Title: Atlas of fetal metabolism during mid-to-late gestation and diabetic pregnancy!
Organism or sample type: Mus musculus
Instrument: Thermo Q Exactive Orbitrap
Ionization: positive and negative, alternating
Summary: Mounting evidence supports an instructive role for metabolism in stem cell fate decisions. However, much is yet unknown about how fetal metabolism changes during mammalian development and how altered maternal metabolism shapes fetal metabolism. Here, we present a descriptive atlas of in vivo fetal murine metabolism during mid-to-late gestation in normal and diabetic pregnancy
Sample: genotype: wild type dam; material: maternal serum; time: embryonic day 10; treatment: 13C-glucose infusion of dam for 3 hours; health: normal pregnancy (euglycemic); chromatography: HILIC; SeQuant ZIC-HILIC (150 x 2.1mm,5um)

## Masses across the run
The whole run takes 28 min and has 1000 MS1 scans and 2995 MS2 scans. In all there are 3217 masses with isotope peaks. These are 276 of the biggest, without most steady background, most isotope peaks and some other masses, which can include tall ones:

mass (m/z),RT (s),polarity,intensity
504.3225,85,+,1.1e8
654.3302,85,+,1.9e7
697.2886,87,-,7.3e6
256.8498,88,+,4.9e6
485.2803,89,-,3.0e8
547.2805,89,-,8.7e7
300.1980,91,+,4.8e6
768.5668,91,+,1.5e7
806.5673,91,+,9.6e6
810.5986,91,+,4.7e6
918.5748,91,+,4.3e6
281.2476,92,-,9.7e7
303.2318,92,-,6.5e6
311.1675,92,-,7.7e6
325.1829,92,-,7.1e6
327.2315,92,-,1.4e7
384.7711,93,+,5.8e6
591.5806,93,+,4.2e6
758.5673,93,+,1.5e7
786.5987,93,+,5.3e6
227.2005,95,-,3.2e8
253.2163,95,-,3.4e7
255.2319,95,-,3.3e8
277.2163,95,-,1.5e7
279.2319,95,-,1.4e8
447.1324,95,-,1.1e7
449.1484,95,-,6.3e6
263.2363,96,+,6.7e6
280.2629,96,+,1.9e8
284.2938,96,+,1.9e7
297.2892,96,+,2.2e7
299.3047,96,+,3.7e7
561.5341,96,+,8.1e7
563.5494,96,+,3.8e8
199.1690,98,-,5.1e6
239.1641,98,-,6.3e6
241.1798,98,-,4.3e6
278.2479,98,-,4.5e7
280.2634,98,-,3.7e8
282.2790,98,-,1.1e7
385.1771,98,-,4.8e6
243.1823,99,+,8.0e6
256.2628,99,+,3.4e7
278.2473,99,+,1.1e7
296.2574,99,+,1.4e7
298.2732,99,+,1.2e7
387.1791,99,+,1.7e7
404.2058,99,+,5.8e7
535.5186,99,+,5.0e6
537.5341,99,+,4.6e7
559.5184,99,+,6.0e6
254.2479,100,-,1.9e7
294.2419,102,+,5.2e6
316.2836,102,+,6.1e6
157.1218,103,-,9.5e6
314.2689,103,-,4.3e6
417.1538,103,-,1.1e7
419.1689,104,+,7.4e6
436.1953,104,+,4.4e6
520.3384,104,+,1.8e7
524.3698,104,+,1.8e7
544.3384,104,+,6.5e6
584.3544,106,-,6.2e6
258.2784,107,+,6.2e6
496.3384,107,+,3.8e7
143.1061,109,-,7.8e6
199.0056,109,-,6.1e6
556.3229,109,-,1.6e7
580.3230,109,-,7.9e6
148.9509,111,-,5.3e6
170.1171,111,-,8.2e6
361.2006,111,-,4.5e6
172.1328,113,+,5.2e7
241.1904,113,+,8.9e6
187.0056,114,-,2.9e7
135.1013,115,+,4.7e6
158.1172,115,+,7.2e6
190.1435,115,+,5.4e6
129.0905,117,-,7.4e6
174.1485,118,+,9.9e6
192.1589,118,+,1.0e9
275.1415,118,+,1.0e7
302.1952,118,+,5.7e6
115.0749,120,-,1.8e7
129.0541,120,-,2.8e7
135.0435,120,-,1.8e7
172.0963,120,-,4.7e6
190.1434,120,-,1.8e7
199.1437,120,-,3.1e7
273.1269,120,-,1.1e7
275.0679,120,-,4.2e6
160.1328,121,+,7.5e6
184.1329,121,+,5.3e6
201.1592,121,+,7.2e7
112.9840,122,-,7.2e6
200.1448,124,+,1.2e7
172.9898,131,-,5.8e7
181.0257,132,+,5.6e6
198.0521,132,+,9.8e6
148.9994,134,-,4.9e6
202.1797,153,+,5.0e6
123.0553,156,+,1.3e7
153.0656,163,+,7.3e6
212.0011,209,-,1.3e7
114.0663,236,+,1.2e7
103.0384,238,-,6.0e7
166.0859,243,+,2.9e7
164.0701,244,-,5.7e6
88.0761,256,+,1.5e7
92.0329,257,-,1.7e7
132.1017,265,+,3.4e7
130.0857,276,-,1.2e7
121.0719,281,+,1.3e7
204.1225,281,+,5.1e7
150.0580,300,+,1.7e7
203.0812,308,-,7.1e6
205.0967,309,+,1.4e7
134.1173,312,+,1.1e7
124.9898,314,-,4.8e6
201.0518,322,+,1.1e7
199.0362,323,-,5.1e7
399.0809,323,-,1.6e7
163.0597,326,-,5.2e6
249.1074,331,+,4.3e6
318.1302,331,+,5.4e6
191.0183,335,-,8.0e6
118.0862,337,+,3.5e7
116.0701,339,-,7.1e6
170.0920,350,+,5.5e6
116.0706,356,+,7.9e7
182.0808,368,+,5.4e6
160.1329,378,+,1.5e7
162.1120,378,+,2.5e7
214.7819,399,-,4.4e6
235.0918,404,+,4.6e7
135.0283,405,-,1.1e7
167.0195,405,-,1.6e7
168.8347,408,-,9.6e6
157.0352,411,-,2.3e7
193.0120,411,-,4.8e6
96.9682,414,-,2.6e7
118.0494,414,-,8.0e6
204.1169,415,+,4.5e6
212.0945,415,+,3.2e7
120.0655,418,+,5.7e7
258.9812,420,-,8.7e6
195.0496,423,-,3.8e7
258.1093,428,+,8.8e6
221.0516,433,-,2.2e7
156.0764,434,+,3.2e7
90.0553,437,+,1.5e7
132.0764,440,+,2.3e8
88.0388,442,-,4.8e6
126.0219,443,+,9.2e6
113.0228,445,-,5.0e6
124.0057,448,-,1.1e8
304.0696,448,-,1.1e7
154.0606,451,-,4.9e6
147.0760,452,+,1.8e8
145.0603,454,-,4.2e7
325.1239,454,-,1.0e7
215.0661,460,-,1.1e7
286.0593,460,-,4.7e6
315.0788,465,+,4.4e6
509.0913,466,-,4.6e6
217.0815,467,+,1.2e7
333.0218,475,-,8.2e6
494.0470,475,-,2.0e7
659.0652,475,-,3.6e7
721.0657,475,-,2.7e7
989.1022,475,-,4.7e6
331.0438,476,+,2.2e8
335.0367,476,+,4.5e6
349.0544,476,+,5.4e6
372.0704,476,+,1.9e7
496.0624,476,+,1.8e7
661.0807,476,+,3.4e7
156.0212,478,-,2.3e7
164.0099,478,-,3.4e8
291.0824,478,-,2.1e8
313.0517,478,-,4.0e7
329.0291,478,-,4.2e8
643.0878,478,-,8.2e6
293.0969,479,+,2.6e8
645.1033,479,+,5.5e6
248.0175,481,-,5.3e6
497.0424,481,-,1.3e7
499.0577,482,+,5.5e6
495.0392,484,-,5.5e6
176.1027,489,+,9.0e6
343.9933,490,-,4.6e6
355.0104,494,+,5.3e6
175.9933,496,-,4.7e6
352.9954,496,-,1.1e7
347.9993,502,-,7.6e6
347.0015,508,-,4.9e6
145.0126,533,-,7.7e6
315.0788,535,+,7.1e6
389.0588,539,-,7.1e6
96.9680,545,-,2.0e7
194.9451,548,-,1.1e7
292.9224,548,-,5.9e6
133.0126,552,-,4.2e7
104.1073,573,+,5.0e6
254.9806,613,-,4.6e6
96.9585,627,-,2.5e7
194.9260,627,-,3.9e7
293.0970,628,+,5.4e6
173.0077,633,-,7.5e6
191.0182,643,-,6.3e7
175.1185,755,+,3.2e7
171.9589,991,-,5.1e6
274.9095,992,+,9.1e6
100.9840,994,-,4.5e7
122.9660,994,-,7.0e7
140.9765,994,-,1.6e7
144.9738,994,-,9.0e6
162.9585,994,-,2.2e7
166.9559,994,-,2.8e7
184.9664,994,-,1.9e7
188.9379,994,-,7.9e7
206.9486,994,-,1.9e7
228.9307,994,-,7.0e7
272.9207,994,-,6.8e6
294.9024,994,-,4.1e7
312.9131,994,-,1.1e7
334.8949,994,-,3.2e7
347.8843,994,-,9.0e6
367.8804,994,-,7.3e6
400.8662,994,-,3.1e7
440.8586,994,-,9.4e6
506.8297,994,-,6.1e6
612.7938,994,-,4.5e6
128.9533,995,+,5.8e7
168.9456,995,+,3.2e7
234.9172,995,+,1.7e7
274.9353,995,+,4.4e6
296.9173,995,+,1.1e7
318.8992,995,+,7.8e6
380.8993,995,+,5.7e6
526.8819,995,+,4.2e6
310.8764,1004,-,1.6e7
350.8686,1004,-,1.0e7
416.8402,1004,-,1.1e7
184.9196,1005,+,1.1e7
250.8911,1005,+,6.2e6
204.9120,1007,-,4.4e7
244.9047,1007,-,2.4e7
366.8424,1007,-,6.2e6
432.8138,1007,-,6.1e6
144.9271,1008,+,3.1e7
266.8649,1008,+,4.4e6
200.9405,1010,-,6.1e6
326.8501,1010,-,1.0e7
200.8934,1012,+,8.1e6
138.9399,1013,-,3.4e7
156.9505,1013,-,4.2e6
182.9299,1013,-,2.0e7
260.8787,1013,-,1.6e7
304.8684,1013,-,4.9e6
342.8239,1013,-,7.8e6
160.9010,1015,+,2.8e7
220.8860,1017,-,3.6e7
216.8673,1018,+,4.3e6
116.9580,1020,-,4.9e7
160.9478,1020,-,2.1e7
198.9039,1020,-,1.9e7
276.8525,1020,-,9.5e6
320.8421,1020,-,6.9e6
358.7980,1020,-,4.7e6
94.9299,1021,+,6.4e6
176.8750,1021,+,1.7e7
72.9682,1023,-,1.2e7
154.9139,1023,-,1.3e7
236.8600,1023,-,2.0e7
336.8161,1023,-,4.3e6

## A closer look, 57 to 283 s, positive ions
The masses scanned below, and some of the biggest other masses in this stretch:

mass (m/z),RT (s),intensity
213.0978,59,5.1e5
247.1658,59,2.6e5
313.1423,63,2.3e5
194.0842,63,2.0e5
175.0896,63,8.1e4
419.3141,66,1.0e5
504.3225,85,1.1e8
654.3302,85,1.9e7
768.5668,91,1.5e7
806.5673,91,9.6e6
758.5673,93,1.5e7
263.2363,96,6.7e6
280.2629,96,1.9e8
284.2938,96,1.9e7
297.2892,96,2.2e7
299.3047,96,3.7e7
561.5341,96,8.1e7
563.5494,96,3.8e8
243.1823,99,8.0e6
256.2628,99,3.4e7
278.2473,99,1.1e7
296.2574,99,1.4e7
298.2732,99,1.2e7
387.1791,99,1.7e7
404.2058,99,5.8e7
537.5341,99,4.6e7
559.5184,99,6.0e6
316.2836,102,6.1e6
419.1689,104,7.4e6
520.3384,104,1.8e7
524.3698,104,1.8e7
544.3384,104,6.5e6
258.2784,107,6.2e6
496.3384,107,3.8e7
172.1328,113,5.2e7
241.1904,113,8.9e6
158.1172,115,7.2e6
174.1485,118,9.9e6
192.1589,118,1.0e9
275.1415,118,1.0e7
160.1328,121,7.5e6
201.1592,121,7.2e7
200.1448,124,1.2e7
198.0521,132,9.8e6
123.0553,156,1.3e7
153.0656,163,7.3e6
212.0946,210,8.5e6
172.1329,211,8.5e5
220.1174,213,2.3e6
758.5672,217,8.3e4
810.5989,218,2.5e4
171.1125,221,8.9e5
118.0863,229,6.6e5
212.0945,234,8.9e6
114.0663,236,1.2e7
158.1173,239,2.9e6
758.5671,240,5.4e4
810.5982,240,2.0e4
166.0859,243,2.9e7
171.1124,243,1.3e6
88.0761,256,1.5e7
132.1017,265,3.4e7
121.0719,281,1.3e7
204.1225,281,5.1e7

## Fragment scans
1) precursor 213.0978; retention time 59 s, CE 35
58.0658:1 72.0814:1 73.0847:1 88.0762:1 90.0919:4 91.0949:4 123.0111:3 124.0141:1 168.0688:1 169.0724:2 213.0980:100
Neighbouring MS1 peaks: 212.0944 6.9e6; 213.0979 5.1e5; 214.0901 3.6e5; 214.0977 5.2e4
Composition C7H18NO4S+; not identified further. Likely class: Organic sulfonic acids and derivatives. What was isolated is the M+1 isotope of that ion.

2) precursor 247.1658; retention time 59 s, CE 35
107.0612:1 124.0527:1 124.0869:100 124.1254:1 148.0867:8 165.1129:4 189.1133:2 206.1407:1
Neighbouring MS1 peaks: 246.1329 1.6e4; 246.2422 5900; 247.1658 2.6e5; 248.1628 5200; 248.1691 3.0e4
Best ion formula, uncertain: C12H19N6+.
Fragment ions:
  165.1129 = C8H13N4+ loss of C4H6N2
  148.0867 = C8H10N3+ loss of C4H9N3
  124.0869 = C6H10N3+

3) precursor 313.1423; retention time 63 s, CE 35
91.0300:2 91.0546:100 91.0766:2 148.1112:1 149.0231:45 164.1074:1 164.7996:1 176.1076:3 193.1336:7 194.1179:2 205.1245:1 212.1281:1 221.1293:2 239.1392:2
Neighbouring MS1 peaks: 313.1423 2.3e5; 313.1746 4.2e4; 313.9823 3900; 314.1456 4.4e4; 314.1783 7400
[M+H]+ of C19H20O4; probably Benzyl butyl phthalate, CCCCOC(=O)c1ccccc1C(=O)OCc1ccccc1 or a near isomer. Likely class: Benzene and substituted derivatives.
Fragment ions:
  149.0231 = C8H5O3+
  91.0546 = C7H7+

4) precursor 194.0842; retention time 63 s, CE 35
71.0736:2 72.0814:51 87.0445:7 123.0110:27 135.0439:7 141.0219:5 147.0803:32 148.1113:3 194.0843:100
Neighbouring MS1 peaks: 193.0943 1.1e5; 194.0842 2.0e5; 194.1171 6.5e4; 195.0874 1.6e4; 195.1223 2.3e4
C7H16NO3S+; most likely C7H17NO4S as [M+H-H2O]+. No structure assigned. This scan alone may not settle the call.
Ranked candidates for C7H17NO4S [M+H-H2O]+:
  3-[2-hydroxypropyl(methyl)amino]propane-1-sulfonic acid, CC(O)CN(C)CCCS(=O)(=O)O 32%
  not listed 68%
Fragment ions:
  194.0843 = C7H16NO3S+ (precursor)
  123.0110 = C3H7O3S+ loss of C4H9N
  87.0445 = C4H7O2+
  72.0814 = C4H10N+

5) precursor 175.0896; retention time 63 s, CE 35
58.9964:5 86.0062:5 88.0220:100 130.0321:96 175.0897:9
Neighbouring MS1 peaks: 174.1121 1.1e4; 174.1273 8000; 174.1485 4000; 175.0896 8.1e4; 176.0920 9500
[M+H]+ of C7H14N2OS; best candidate, uncertain: N,N-dimethylmorpholine-4-carbothioamide, CN(C)C(=S)N1CCOCC1.
Ranked candidates for C7H14N2OS [M+H]+:
  N,N-dimethylmorpholine-4-carbothioamide, CN(C)C(=S)N1CCOCC1 59%
  not listed 41%
Fragment ions:
  175.0897 = C7H15N2OS+ (precursor)
  130.0321 = C5H8NOS+ loss of C2H7N
  88.0220 = C3H6NS+ loss of C4H9NO
  86.0062 = C3H4NS+ loss of C4H11NO

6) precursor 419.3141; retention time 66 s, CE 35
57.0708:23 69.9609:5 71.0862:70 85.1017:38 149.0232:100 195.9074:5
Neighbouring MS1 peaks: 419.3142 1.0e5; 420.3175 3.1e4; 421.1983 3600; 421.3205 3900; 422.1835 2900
C26H43O4+; most likely C26H42O4 as [M+H]+. No structure assigned. Likely class: Benzene and substituted derivatives.
Fragment ions:
  149.0232 = C8H5O3+
  85.1017 = C6H13+
  71.0862 = C5H11+
  57.0708 = C4H9+

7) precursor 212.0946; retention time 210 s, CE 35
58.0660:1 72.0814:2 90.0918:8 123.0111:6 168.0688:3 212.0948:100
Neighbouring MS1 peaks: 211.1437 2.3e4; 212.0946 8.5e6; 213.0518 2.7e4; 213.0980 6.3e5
Composition C7H18NO4S+; not identified further. Likely class: Organic sulfonic acids and derivatives.
Fragment ions:
  212.0948 = C7H18NO4S+ (precursor)
  168.0688 = C5H14NO3S+ loss of C2H4O
  123.0111 = C3H7O3S+ loss of C4H11NO
  90.0918 = C4H12NO+
  72.0814 = C4H10N+
  58.0660 = C3H8N+

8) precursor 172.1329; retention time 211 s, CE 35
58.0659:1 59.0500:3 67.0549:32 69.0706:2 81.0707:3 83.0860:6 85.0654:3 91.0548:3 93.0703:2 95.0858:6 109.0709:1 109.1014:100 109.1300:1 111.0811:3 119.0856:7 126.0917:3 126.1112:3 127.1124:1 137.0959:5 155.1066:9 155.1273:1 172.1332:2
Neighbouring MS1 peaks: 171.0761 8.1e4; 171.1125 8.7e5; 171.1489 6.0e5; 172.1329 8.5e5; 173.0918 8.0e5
C9H18NO2+; most likely C9H14O2 as [M+NH4]+. No structure assigned.
Fragment ions:
  172.1332 = C9H18NO2+ (precursor)
  155.1066 = C9H15O2+ loss of NH3
  137.0959 = C9H13O+ loss of H2O + NH3
  119.0856 = C9H11+ loss of 2 H2O + NH3
  109.1014 = C8H13+ loss of CH5NO2
  95.0858 = C7H11+ loss of C2H7NO2
  83.0860 = C6H11+ loss of C3H7NO2
  67.0549 = C5H7+

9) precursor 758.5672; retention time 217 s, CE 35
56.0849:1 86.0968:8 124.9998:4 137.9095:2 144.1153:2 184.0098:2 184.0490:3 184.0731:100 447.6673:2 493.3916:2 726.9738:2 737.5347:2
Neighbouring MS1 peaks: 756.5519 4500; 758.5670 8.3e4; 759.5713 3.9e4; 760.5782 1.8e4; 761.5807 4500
PC 34:2, C42H80NO8P, [M+H]+; phosphatidylcholine by its class-specific fragments.
Fragment ions:
  184.0731 = C5H15NO4P+
  86.0968 = C5H12N+

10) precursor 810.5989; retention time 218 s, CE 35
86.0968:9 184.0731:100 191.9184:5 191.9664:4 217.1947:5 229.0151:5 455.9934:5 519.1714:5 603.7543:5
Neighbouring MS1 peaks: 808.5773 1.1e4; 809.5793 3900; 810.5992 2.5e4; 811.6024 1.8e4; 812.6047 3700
phosphatidylcholine; PC 38:4; C46H84NO8P; [M+H]+. Sum composition; the individual chains are not resolved.
Fragment ions:
  217.1947 = C16H25+
  184.0731 = C5H15NO4P+
  86.0968 = C5H12N+

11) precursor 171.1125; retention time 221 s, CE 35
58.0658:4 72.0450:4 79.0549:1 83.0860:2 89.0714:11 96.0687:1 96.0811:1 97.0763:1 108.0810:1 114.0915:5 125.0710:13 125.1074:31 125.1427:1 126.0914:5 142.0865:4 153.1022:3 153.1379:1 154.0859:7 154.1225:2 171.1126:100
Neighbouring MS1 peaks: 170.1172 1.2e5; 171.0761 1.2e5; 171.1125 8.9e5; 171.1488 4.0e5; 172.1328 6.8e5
Composition C8H15N2O2+; not identified further.
Ranked candidates for C8H14N2O2 [M+H]+:
  1,5-diazecane-2,6-dione, O=C1CCCCNC(=O)CCN1 10%
  not listed 90%
Fragment ions:
  171.1126 = C8H15N2O2+ (precursor)
  154.0859 = C8H12NO2+ loss of NH3
  153.1022 = C8H13N2O+ loss of H2O
  142.0865 = C7H12NO2+ loss of CH3N
  126.0914 = C7H12NO+ loss of CH3NO
  125.1074 = C7H13N2+ loss of CH2O2
  125.0710 = C6H9N2O+ loss of C2H6O
  114.0915 = C6H12NO+ loss of C2H3NO
  108.0810 = C7H10N+ loss of CH5NO2
  97.0763 = C5H9N2+ loss of C3H6O2
  89.0714 = C3H9N2O+ loss of C5H6O
  83.0860 = C6H11+ loss of C2H4N2O2
  72.0450 = C3H6NO+ loss of C5H9NO
  58.0658 = C3H8N+

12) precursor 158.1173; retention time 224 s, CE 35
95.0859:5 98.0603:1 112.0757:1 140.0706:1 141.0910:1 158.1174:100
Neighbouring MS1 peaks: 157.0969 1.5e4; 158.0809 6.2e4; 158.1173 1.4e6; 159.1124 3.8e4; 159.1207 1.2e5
C8H16NO2+; most likely C8H15NO2 as [M+H]+. No structure assigned.
Ranked candidates for C8H15NO2 [M+H]+:
  tranexamic acid, NCC1CCC(C(=O)O)CC1 44%
  not listed 56%
Fragment ions:
  158.1174 = C8H16NO2+ (precursor)
  141.0910 = C8H13O2+ loss of NH3
  112.0757 = C6H10NO+ loss of C2H6O
  98.0603 = C5H8NO+ loss of C3H8O
  95.0859 = C7H11+ loss of CH5NO2

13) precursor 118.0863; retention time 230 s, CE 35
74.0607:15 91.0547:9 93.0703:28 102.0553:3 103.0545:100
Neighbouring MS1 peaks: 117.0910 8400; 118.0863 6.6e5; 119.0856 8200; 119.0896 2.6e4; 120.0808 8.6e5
Composition C5H12NO2+; not identified further. Some main peaks are unassigned, so the spectrum may be mixed.

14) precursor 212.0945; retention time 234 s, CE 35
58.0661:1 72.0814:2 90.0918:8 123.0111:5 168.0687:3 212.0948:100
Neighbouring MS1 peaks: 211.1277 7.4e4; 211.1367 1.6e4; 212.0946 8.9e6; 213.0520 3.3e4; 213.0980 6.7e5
Composition C7H18NO4S+; not identified further. Likely class: Organic sulfonic acids and derivatives.
Fragment ions:
  212.0948 = C7H18NO4S+ (precursor)
  168.0687 = C5H14NO3S+ loss of C2H4O
  123.0111 = C3H7O3S+ loss of C4H11NO
  90.0918 = C4H12NO+
  72.0814 = C4H10N+
  58.0661 = C3H8N+

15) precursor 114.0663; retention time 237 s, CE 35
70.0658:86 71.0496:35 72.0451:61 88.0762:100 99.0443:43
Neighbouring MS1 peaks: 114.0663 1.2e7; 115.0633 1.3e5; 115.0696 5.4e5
C4H8N3O+; most likely C4H7N3O as [M+H]+. No structure assigned.

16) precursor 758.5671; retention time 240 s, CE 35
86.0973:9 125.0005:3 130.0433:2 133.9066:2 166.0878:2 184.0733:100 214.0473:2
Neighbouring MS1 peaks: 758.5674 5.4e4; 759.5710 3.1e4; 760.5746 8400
[M+H]+ of PC 34:2, C42H80NO8P (rule-based lipid annotation).
Fragment ions:
  184.0733 = C5H15NO4P+
  86.0973 = C5H12N+

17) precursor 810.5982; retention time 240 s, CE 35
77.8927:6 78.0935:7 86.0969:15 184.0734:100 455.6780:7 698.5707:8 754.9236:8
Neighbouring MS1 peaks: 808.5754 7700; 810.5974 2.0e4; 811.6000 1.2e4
PC 38:4, C46H84NO8P, [M+H]+; phosphatidylcholine by its class-specific fragments. Sum composition; the individual chains are not resolved.
Fragment ions:
  184.0734 = C5H15NO4P+
  86.0969 = C5H12N+

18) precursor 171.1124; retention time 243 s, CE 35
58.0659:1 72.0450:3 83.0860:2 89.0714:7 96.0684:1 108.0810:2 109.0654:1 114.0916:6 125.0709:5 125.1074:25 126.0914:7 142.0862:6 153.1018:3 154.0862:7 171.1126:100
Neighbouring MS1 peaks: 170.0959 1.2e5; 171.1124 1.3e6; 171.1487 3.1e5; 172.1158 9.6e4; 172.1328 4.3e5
Composition C8H15N2O2+; not identified further.
Ranked candidates for C8H14N2O2 [M+H]+:
  1,5-diazecane-2,6-dione, O=C1CCCCNC(=O)CCN1 10%
  not listed 90%
Fragment ions:
  171.1126 = C8H15N2O2+ (precursor)
  154.0862 = C8H12NO2+ loss of NH3
  153.1018 = C8H13N2O+ loss of H2O
  142.0862 = C7H12NO2+ loss of CH3N
  126.0914 = C7H12NO+ loss of CH3NO
  125.1074 = C7H13N2+ loss of CH2O2
  125.0709 = C6H9N2O+ loss of C2H6O
  114.0916 = C6H12NO+ loss of C2H3NO
  108.0810 = C7H10N+ loss of CH5NO2
  89.0714 = C3H9N2O+ loss of C5H6O
  83.0860 = C6H11+ loss of C2H4N2O2
  72.0450 = C3H6NO+ loss of C5H9NO

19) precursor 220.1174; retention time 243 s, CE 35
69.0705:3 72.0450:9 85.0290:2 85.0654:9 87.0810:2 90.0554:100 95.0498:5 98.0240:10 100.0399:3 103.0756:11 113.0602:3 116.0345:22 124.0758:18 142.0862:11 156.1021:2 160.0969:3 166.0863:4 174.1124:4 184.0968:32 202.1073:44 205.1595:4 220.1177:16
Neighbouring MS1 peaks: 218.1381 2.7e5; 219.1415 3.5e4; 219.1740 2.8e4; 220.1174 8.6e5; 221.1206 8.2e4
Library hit: pantothenic acid; C9H17NO5; [M+H]+; CC(C)(CO)C(O)C(=O)NCCC(=O)O. Class: Organic oxygen compounds > Organooxygen compounds.
Fragment ions:
  220.1177 = C9H18NO5+ (precursor)
  202.1073 = C9H16NO4+ loss of H2O
  184.0968 = C9H14NO3+ loss of 2 H2O
  174.1124 = C8H16NO3+ loss of CH2O2
  166.0863 = C9H12NO2+ loss of 3 H2O
  160.0969 = C7H14NO3+ loss of C2H4O2
  156.1021 = C8H14NO2+ loss of CH2O2 + H2O
  142.0862 = C7H12NO2+ loss of C2H6O3
  124.0758 = C7H10NO+
  116.0345 = C4H6NO3+
  113.0602 = C6H9O2+
  103.0756 = C5H11O2+
  100.0399 = C4H6NO2+
  98.0240 = C4H4NO2+
  95.0498 = C6H7O+
  90.0554 = C3H8NO2+
  87.0810 = C5H11O+
  85.0654 = C5H9O+
  72.0450 = C3H6NO+
  69.0705 = C5H9+

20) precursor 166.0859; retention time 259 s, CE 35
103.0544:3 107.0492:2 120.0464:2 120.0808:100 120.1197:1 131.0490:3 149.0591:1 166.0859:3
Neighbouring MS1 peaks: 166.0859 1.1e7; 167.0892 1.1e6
Neutral formula C9H11NO2 ([M+H]+); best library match Phenylalanine, SMILES c1(CC(N)C(=O)O)ccccc1. Isomers are not excluded. Class: Organic acids and derivatives / Carboxylic acids and derivatives.
Fragment ions:
  166.0859 = C9H12NO2+ (precursor)
  149.0591 = C9H9O2+ loss of NH3
  131.0490 = C9H7O+ loss of H2O + NH3
  120.0808 = C8H10N+ loss of CH2O2
  107.0492 = C7H7O+ loss of C2H5NO
  103.0544 = C8H7+ loss of CH5NO2

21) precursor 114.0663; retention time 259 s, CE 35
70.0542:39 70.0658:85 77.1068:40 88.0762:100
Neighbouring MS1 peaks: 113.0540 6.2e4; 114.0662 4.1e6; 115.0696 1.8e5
C4H8N3O+; most likely C4H7N3O as [M+H]+. No structure assigned. Some main peaks are unassigned, so the spectrum may be mixed.

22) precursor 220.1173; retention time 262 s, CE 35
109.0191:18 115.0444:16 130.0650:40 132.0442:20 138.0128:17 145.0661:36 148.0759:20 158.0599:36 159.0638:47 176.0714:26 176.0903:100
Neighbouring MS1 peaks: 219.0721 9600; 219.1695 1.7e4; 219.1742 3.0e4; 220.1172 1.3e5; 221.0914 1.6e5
Best ion formula, uncertain: C9H18NO5+. This scan alone may not settle the call.

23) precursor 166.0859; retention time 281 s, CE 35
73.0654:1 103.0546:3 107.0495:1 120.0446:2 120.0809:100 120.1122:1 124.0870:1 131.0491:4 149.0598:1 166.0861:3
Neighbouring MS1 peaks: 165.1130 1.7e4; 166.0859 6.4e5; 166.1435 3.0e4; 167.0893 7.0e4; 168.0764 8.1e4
C9H11NO2, seen as [M+H]+; assigned to Phenylalanine, NC(Cc1ccccc1)C(=O)O. Likely class: Carboxylic acids and derivatives.
Ranked candidates for C9H11NO2 [M+H]+:
  Phenylalanine, NC(Cc1ccccc1)C(=O)O 94%
  not listed 6%
Fragment ions:
  166.0861 = C9H12NO2+ (precursor)
  131.0491 = C9H7O+ loss of H2O + NH3
  120.0809 = C8H10N+ phenylalanine immonium

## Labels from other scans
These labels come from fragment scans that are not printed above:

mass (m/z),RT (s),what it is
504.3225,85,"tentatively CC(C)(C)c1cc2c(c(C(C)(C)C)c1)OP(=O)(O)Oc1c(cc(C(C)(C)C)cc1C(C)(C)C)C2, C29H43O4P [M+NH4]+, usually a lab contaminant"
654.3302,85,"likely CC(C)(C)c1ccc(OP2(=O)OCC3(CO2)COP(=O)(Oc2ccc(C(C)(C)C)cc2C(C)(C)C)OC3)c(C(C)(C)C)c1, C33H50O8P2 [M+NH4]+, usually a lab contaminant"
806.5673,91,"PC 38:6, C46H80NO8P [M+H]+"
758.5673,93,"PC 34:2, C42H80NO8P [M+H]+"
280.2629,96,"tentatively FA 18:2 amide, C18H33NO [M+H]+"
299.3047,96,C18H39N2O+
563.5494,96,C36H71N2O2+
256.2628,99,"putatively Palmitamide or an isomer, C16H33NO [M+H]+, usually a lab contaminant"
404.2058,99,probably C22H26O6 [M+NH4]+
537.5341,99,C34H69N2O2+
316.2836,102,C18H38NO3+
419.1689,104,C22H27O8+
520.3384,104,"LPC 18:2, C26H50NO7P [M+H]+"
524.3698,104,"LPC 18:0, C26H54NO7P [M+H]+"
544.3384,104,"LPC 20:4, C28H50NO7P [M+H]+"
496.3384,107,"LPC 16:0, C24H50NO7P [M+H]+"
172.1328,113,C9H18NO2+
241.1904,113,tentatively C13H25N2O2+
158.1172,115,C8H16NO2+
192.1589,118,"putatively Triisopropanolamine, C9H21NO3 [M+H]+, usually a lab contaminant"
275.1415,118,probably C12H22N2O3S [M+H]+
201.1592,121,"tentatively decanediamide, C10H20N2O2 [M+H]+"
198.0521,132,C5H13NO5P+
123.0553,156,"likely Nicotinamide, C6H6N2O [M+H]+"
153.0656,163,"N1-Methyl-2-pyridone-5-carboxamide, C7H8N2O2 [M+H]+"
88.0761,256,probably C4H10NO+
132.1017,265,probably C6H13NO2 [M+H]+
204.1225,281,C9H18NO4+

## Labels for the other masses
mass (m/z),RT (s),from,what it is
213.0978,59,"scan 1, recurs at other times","perhaps an isotope peak of C7H18NO4S+ (perhaps background, or a peak's tail)"
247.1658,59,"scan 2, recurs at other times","tentatively C12H19N6+ (perhaps background, or a peak's tail)"
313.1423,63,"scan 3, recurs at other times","likely Benzyl butyl phthalate or an isomer, C19H20O4 [M+H]+, usually a lab contaminant (perhaps background, or a peak's tail)"
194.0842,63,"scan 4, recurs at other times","probably C7H17NO4S [M+H-H2O]+ (perhaps background, or a peak's tail)"
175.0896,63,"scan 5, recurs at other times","tentatively N,N-dimethylmorpholine-4-carbothioamide, C7H14N2OS [M+H]+ (perhaps background, or a peak's tail)"
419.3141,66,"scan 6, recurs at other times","probably C26H42O4 [M+H]+ (perhaps background, or a peak's tail)"
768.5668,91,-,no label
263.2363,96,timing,probably [M+H-NH3]+ of the molecule that gives 280.2629 (tentatively FA 18:2 amide)
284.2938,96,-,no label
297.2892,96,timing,probably [M+NH4]+ of the molecule that gives 280.2629 (tentatively FA 18:2 amide)
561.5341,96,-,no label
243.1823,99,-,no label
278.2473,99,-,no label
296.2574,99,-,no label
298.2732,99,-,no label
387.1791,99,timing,probably [M+H]+ of the molecule that gives 404.2058 (C22H26O6)
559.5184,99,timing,probably [2M+H]+ of the molecule that gives 280.2629 (tentatively FA 18:2 amide)
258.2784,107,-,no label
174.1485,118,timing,"probably [M+H-H2O]+ of the molecule that gives 192.1589 (putatively Triisopropanolamine), usually a lab contaminant"
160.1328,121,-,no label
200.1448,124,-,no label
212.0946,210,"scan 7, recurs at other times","C7H18NO4S+ (perhaps background, or a peak's tail)"
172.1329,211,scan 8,probably C9H14O2 [M+NH4]+
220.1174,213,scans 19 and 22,"putatively pantothenic acid, C9H17NO5 [M+H]+"
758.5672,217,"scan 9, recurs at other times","PC 34:2, C42H80NO8P [M+H]+ (perhaps background, or a peak's tail)"
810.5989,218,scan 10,"PC 38:4, C46H84NO8P [M+H]+"
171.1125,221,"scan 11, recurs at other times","C8H15N2O2+ (perhaps background, or a peak's tail)"
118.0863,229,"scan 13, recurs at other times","probably C5H12NO2+ (the spectrum may be mixed) (perhaps background, or a peak's tail)"
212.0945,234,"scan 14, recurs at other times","C7H18NO4S+ (perhaps background, or a peak's tail)"
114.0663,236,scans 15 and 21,probably C4H7N3O [M+H]+
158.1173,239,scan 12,probably C8H15NO2 [M+H]+
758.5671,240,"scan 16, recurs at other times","PC 34:2, C42H80NO8P [M+H]+ (perhaps background, or a peak's tail)"
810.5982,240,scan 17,"PC 38:4, C46H84NO8P [M+H]+"
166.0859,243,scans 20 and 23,"putatively Phenylalanine, C9H11NO2 [M+H]+"
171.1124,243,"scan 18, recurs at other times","C8H15N2O2+ (perhaps background, or a peak's tail)"
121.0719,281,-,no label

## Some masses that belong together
- At 96 s, 4 masses probably come from one molecule, tentatively FA 18:2 amide (C18H33NO): 280.2629 [M+H]+, 297.2892 [M+NH4]+, 559.5184 [2M+H]+ and 263.2363 [M+H-NH3]+.
- At 99 s, 2 masses probably come from one molecule, C22H26O6: 404.2058 [M+NH4]+ and 387.1791 [M+H]+.
- At 118 s, 2 masses probably come from one molecule, putatively Triisopropanolamine (C9H21NO3), usually a lab contaminant: 192.1589 [M+H]+ and 174.1485 [M+H-H2O]+.